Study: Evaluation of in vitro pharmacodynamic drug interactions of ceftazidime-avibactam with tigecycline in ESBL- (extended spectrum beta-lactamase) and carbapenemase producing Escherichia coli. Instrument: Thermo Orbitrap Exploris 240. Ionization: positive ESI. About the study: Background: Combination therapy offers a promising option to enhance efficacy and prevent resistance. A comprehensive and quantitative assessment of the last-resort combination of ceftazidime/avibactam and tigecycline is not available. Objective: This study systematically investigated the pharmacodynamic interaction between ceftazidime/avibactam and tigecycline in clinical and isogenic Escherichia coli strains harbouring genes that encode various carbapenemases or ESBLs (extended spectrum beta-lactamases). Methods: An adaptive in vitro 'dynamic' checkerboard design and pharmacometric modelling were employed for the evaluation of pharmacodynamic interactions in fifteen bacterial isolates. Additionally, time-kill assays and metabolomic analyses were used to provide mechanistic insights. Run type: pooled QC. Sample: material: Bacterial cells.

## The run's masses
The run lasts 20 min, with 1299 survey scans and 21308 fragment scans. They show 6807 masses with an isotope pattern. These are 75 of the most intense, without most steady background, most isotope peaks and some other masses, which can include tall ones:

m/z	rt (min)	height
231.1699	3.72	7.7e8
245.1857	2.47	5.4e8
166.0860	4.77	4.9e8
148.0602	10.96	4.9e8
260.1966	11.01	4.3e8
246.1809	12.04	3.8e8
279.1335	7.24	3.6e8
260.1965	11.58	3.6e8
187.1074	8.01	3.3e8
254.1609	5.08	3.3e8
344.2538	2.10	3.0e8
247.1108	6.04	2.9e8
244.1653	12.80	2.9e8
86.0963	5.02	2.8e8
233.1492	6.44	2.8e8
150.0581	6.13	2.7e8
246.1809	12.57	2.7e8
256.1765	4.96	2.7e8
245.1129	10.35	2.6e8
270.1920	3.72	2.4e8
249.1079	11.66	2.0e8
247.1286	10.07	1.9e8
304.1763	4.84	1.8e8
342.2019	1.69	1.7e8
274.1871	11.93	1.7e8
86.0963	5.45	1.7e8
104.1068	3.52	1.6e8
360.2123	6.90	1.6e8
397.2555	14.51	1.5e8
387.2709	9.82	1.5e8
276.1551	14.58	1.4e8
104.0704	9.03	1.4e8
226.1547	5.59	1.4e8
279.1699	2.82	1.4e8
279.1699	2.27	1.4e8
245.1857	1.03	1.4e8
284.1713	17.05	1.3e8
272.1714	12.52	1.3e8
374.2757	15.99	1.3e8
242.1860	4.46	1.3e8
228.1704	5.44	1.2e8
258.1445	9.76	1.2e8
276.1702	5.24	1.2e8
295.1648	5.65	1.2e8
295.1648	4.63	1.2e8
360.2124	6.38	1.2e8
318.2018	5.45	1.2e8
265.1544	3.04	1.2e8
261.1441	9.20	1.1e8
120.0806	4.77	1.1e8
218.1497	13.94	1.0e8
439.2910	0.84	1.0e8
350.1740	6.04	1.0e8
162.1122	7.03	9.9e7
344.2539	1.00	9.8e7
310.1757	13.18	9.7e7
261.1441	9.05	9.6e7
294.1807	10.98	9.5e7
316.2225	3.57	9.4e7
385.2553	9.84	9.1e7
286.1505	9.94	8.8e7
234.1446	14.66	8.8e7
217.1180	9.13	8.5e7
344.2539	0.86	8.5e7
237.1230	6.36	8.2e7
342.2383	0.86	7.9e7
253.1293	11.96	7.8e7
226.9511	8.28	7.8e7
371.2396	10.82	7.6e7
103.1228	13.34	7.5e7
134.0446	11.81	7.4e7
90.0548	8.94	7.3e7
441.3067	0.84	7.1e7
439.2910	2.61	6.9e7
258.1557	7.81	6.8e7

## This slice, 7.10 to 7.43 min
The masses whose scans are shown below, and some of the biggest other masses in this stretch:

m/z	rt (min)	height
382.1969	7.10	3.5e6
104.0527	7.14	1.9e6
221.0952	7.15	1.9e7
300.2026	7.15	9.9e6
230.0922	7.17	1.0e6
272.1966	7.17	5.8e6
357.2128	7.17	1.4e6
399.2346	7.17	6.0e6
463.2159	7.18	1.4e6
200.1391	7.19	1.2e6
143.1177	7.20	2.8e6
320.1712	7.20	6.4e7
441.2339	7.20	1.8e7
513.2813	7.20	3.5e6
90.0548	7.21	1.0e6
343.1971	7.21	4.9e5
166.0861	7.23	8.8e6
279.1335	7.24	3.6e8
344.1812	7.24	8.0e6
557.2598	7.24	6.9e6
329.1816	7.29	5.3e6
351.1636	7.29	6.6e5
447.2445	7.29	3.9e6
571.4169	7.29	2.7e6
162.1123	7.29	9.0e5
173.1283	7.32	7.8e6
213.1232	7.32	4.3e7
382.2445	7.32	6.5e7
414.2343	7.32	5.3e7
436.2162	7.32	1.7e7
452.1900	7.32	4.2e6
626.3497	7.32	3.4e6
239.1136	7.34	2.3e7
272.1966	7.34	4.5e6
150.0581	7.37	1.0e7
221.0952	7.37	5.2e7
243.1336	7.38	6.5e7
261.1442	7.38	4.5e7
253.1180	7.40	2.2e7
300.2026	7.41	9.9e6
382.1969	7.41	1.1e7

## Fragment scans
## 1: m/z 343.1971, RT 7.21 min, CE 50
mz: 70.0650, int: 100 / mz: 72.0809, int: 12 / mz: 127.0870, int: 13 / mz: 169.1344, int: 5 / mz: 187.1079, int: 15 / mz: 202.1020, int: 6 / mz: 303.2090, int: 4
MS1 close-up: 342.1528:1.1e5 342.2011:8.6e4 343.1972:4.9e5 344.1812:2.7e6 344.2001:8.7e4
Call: Likely formula C15H26N4O5 ([M+H]+, ion C15H27N4O5+). (p = 0.98). Likely class: Polypeptides.
Chance of each structure for C15H26N4O5 [M+H]+:
CC(NC(=O)C1CCCN1C(=O)CNC(=O)C(N)C(C)C)C(=O)O (in silico) (0.23)
other (0.77)
Fragment ions:
70.0650 C4H8N+
72.0809 C4H10N+
127.0870 C6H11N2O+
187.1079 C8H15N2O3+

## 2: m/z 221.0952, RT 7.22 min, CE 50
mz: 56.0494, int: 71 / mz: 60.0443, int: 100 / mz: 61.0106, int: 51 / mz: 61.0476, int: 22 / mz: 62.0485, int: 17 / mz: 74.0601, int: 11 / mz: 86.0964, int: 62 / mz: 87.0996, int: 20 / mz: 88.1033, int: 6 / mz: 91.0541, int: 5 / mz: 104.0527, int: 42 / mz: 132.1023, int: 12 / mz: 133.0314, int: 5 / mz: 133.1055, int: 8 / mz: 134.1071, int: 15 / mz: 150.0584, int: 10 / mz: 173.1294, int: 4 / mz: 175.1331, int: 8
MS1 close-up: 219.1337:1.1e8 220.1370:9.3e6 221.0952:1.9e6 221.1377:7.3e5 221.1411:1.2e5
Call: Likely formula C8H16N2O3S ([M+H]+, ion C8H17N2O3S+). (p = 1.00). Likely class: Carboxylic acids and derivatives.
Chance of each structure for C8H16N2O3S [M+H]+:
Alanyl-methionine, CSCCC(NC(=O)C(C)N)C(=O)O (0.45)
other (0.55)
Fragment ions:
56.0494 C3H6N+
60.0443 C2H6NO+
61.0106 C2H5S+
74.0601 C3H8NO+
86.0964 C5H12N+
91.0541 C7H7+
104.0527 C4H10NS+
132.1023 C6H14NO2+ loss of C2H3NOS
133.0314 C5H9O2S+ loss of C3H8N2O
150.0584 C5H12NO2S+ loss of C3H5NO

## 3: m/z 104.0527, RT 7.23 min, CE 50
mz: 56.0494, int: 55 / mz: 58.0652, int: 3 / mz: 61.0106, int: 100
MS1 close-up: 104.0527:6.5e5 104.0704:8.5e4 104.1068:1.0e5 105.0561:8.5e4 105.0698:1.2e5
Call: The ion is C4H10NS+. May be an in-source fragment. (p = 1.00).
Fragment ions:
56.0494 C3H6N+ loss of CH4S
61.0106 C2H5S+ loss of C2H5N

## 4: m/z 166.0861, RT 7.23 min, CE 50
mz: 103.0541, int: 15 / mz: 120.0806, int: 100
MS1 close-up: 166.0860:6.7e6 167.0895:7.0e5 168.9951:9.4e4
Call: Putatively Phenylalanine (C9H11NO2, [M+H]+): c1(CC(N)C(=O)O)ccccc1. Compound class: Organic acids and derivatives / Carboxylic acids and derivatives.
Fragment ions:
103.0541 C8H7+ loss of CH5NO2
120.0806 C8H10N+ loss of CH2O2

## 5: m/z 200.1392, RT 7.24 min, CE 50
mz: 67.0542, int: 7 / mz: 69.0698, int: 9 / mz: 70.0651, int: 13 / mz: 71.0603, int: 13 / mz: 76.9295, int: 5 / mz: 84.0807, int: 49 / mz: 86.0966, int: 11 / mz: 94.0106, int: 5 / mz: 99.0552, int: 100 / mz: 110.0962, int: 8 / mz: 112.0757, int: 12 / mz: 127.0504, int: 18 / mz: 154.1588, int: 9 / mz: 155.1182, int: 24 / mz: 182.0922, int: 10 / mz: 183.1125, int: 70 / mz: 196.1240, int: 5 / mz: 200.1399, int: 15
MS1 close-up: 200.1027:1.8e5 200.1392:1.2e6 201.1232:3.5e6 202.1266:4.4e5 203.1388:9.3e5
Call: The ion is C9H18N3O2+. (p = 0.99). Likely class: Carboxylic acids and derivatives.
Chance of each structure for C9H17N3O2 [M+H]+:
3-(4-aminobutyl)-6-methylpiperazine-2,5-dione, CC1NC(=O)C(CCCCN)NC1=O (0.27)
other (0.73)
Fragment ions:
67.0542 C5H7+
69.0698 C5H9+
70.0651 C4H8N+
71.0603 C3H7N2+
84.0807 C5H10N+
86.0966 C5H12N+
99.0552 C4H7N2O+
110.0962 C7H12N+ loss of C2H6N2O2
112.0757 C6H10NO+ loss of C3H8N2O
127.0504 C5H7N2O2+ loss of C4H11N
155.1182 C8H15N2O+ loss of CH3NO
183.1125 C9H15N2O2+ loss of NH3
200.1399 precursor

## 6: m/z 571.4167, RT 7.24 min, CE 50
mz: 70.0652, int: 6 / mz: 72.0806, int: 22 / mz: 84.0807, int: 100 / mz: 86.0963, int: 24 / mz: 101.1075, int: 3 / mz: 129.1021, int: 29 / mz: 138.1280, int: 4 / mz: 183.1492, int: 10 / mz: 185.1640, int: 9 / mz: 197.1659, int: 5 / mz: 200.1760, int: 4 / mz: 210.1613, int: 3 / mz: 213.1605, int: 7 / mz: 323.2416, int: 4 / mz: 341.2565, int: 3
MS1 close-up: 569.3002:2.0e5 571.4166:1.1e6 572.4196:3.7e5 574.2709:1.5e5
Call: Likely formula C28H54N6O6 ([M+H]+, ion C28H55N6O6+). (p = 0.99).
Fragment ions:
70.0652 C4H8N+
72.0806 C4H10N+
84.0807 C5H10N+
86.0963 C5H12N+
129.1021 C6H13N2O+
138.1280 C9H16N+
183.1492 C10H19N2O+
185.1640 C10H21N2O+
200.1760 C10H22N3O+
213.1605 C11H21N2O2+

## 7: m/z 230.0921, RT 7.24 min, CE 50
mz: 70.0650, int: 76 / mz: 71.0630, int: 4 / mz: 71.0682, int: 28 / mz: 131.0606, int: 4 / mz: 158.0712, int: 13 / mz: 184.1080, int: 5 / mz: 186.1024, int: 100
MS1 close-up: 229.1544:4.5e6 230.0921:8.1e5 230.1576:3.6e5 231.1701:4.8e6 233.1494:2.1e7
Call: Tentative composition C12H12N3O2+. (p = 0.55).
Fragment ions:
70.0650 C4H8N+
158.0712 C9H8N3+ loss of C3H4O2
186.1024 C11H12N3+ loss of CO2

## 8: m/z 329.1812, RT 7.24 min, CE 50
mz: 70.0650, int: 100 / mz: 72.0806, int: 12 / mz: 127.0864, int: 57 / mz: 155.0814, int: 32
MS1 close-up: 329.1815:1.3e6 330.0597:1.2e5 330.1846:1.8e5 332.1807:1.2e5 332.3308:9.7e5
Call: Likely formula C14H24N4O5 ([M+H]+, ion C14H25N4O5+). (p = 0.98). Likely class: Polypeptides.
Chance of each structure for C14H24N4O5 [M+H]+:
CC(C)C(NC(=O)C1CCCN1C(=O)CN)C(=O)NCC(=O)O (in silico) (0.20)
other (0.80)
Fragment ions:
70.0650 C4H8N+
72.0806 C4H10N+
127.0864 C6H11N2O+
155.0814 C7H11N2O2+

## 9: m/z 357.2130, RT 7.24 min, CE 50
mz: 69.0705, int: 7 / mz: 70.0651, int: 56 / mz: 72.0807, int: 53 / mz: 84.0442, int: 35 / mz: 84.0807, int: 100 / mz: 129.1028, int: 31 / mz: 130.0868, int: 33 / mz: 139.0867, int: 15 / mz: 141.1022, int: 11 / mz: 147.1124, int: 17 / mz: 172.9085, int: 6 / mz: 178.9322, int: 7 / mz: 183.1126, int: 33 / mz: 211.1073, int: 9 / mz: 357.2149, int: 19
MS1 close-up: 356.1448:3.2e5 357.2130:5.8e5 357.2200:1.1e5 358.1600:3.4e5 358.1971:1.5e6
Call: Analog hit: PyroGlu-Pro-Lys | NCCCCC(NC(=O)C1CCCN1C(=O)C1CCC(=O)N1)C(=O)O | [M+H]+ | delta +2.0157 | +H2. That gives C16H28N4O5 ([M+H]+). Likely change: two more hydrogens (a reduced form). The formula is firmer than the structure.
Fragment ions:
70.0651 C4H8N+
72.0807 C4H10N+
84.0442 C4H6NO+
84.0807 C5H10N+
129.1028 C6H13N2O+
130.0868 C6H12NO2+
147.1124 C6H15N2O2+
183.1126 C9H15N2O2+
211.1073 C10H15N2O3+
357.2149 precursor

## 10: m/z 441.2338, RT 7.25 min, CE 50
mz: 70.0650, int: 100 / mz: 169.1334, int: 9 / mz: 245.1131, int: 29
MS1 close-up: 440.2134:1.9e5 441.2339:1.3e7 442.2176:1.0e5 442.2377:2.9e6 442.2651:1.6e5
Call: Likely formula C20H32N4O7 ([M+H]+, ion C20H33N4O7+). (p = 1.00). Likely class: Polypeptides.
Chance of each structure for C20H32N4O7 [M+H]+:
CC(C)C(NC(=O)C1CCCN1)C(=O)N1CCCC1C(=O)NC(CCC(=O)O)C(=O)O (in silico) (0.16)
CC(C)C(N)C(=O)N1CCCC1C(=O)N1CCCC1C(=O)NC(CCC(=O)O)C(=O)O (in silico) (0.03)
other (0.81)
Fragment ions:
70.0650 C4H8N+
169.1334 C9H17N2O+
245.1131 C10H17N2O5+

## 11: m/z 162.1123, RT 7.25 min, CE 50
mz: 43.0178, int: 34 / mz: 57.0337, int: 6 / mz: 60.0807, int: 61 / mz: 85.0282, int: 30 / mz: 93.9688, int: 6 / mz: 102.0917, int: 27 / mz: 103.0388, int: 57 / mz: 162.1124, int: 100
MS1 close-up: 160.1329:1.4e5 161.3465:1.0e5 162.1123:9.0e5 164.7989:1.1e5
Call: The ion is C7H16NO3+. (p = 1.00). Likely class: Organonitrogen compounds.
Fragment ions:
43.0178 C2H3O+
57.0337 C3H5O+
60.0807 C3H10N+
85.0282 C4H5O2+
102.0917 C5H12NO+ loss of C2H4O2
103.0388 C4H7O3+ loss of C3H9N
162.1124 precursor

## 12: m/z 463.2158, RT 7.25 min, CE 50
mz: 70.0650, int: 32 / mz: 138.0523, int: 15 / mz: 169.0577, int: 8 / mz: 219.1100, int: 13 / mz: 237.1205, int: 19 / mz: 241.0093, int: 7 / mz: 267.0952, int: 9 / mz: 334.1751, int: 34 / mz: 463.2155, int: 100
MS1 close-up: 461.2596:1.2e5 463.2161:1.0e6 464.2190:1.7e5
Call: Appears at about the same time as scan 10, and together they fit one molecule, C20H32N4O7, as [M+H]+ there and [M+Na]+ here. So this ion is probably C20H32N4NaO7+.
Chance of each structure for C20H32N4O7 [M+Na]+:
CC(C)C(NC(=O)C1CCCN1)C(=O)N1CCCC1C(=O)NC(CCC(=O)O)C(=O)O (in silico) (0.05)
CC(C)C(N)C(=O)N1CCCC1C(=O)N1CCCC1C(=O)NC(CCC(=O)O)C(=O)O (in silico) (0.04)
CC(C)C(NC(=O)C1CCCN1C(=O)C(N)CCC(=O)O)C(=O)N1CCCC1C(=O)O (in silico) (0.03)
other (0.88)
Fragment ions:
70.0650 C4H8N+
138.0523 C5H9NNaO2+
169.0577 C5H10N2NaO3+
219.1100 C10H16N2NaO2+
237.1205 C10H18N2NaO3+
241.0093 C8H5N2O7+
267.0952 C10H16N2NaO5+
334.1751 C17H24N3O4+
463.2155 precursor

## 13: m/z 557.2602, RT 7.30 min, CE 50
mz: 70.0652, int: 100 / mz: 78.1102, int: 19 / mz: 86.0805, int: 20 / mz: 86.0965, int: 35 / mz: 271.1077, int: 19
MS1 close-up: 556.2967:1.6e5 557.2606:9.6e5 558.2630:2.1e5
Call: Likely formula C14H18N2O4 ([2M+H]+, ion C28H37N4O8+). (p = 0.90). Likely class: Carboxylic acids and derivatives. This ion alone may not settle the call.
Fragment ions:
70.0652 C4H8N+
86.0965 C5H12N+
271.1077 C15H15N2O3+

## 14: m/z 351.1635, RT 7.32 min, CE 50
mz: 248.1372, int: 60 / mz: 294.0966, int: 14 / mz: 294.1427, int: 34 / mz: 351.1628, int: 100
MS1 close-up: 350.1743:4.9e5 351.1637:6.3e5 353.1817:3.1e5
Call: Comes out with scan 8, and together they fit one molecule, C14H24N4O5, as [M+H]+ there and [M+Na]+ here. The ion is then C14H24N4NaO5+.
Fragment ions:
248.1372 C11H19N3NaO2+
294.1427 C12H21N3NaO4+ loss of C2H3NO
351.1628 precursor

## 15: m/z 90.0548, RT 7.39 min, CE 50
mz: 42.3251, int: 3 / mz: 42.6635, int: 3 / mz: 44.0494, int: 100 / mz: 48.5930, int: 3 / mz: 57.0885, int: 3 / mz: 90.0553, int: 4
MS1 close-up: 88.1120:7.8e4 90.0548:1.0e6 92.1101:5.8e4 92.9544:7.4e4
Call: The ion is C3H8NO2+. This scan alone may not settle the call. (p = 0.97).
Chance of each structure for C3H7NO2 [M+H]+:
Alanine, CC(N)C(=O)O (0.06)
beta-Alanine, NCCC(=O)O (0.03)
Sarcosine, CNCC(=O)O (0.03)
other (0.88)
Fragment ions:
44.0494 C2H6N+ loss of CH2O2
90.0553 precursor

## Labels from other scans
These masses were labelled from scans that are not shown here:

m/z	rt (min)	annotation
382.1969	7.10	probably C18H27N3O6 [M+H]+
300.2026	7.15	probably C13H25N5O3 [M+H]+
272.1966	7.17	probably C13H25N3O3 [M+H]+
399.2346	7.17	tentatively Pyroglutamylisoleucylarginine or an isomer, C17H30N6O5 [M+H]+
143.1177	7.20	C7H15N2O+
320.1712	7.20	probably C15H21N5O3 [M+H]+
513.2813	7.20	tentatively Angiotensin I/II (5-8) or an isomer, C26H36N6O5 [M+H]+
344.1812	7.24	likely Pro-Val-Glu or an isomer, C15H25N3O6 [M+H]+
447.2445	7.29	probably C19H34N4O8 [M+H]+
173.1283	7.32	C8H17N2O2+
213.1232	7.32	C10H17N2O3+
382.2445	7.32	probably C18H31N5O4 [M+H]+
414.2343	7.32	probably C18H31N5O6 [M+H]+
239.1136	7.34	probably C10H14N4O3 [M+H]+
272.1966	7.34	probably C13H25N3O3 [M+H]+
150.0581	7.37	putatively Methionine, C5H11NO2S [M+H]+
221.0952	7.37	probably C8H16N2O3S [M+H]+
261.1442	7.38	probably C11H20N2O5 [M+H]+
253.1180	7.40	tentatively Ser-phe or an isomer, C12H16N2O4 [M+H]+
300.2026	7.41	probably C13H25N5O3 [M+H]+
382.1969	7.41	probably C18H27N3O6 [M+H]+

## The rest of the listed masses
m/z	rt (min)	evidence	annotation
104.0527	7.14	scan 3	C4H10NS+
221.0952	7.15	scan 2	probably C8H16N2O3S [M+H]+
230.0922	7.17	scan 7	tentatively C12H12N3O2+
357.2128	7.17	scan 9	probably C16H28N4O5 [M+H]+
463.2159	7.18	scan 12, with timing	probably [M+Na]+ of the molecule that gives 441.2339 (C20H32N4O7)
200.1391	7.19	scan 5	C9H18N3O2+
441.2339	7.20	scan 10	probably C20H32N4O7 [M+H]+
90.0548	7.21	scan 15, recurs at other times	probably C3H8NO2+ (perhaps background, or a peak's tail)
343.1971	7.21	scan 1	probably C15H26N4O5 [M+H]+
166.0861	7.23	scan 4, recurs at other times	putatively Phenylalanine, C9H11NO2 [M+H]+ (perhaps background, or a peak's tail)
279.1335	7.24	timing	probably [M+H]+ of the molecule that gives 557.2598 (C14H18N2O4)
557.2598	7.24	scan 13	probably C14H18N2O4 [2M+H]+
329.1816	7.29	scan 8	probably C14H24N4O5 [M+H]+
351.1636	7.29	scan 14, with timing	probably [M+Na]+ of the molecule that gives 329.1816 (C14H24N4O5)
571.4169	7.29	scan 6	probably C28H54N6O6 [M+H]+
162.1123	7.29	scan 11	C7H16NO3+
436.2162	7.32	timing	probably [M+Na]+ of the molecule that gives 414.2343 (C18H31N5O6)
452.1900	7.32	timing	probably [M+K]+ of the molecule that gives 414.2343 (C18H31N5O6)
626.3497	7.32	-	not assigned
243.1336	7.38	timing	probably [M+H-H2O]+ of the molecule that gives 261.1442 (C11H20N2O5)

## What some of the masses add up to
- At 7.20 min, 2 masses probably come from one molecule, C20H32N4O7: 441.2339 [M+H]+ and 463.2159 [M+Na]+.
- At 7.24 min, 2 masses probably come from one molecule, C14H18N2O4: 557.2598 [2M+H]+ and 279.1335 [M+H]+.
- At 7.29 min, 2 masses probably come from one molecule, C14H24N4O5: 329.1816 [M+H]+ and 351.1636 [M+Na]+.
- At 7.32 min, 3 masses probably come from one molecule, C18H31N5O6: 414.2343 [M+H]+, 436.2162 [M+Na]+ and 452.1900 [M+K]+.
- At 7.38 min, 2 masses probably come from one molecule, C11H20N2O5: 261.1442 [M+H]+ and 243.1336 [M+H-H2O]+.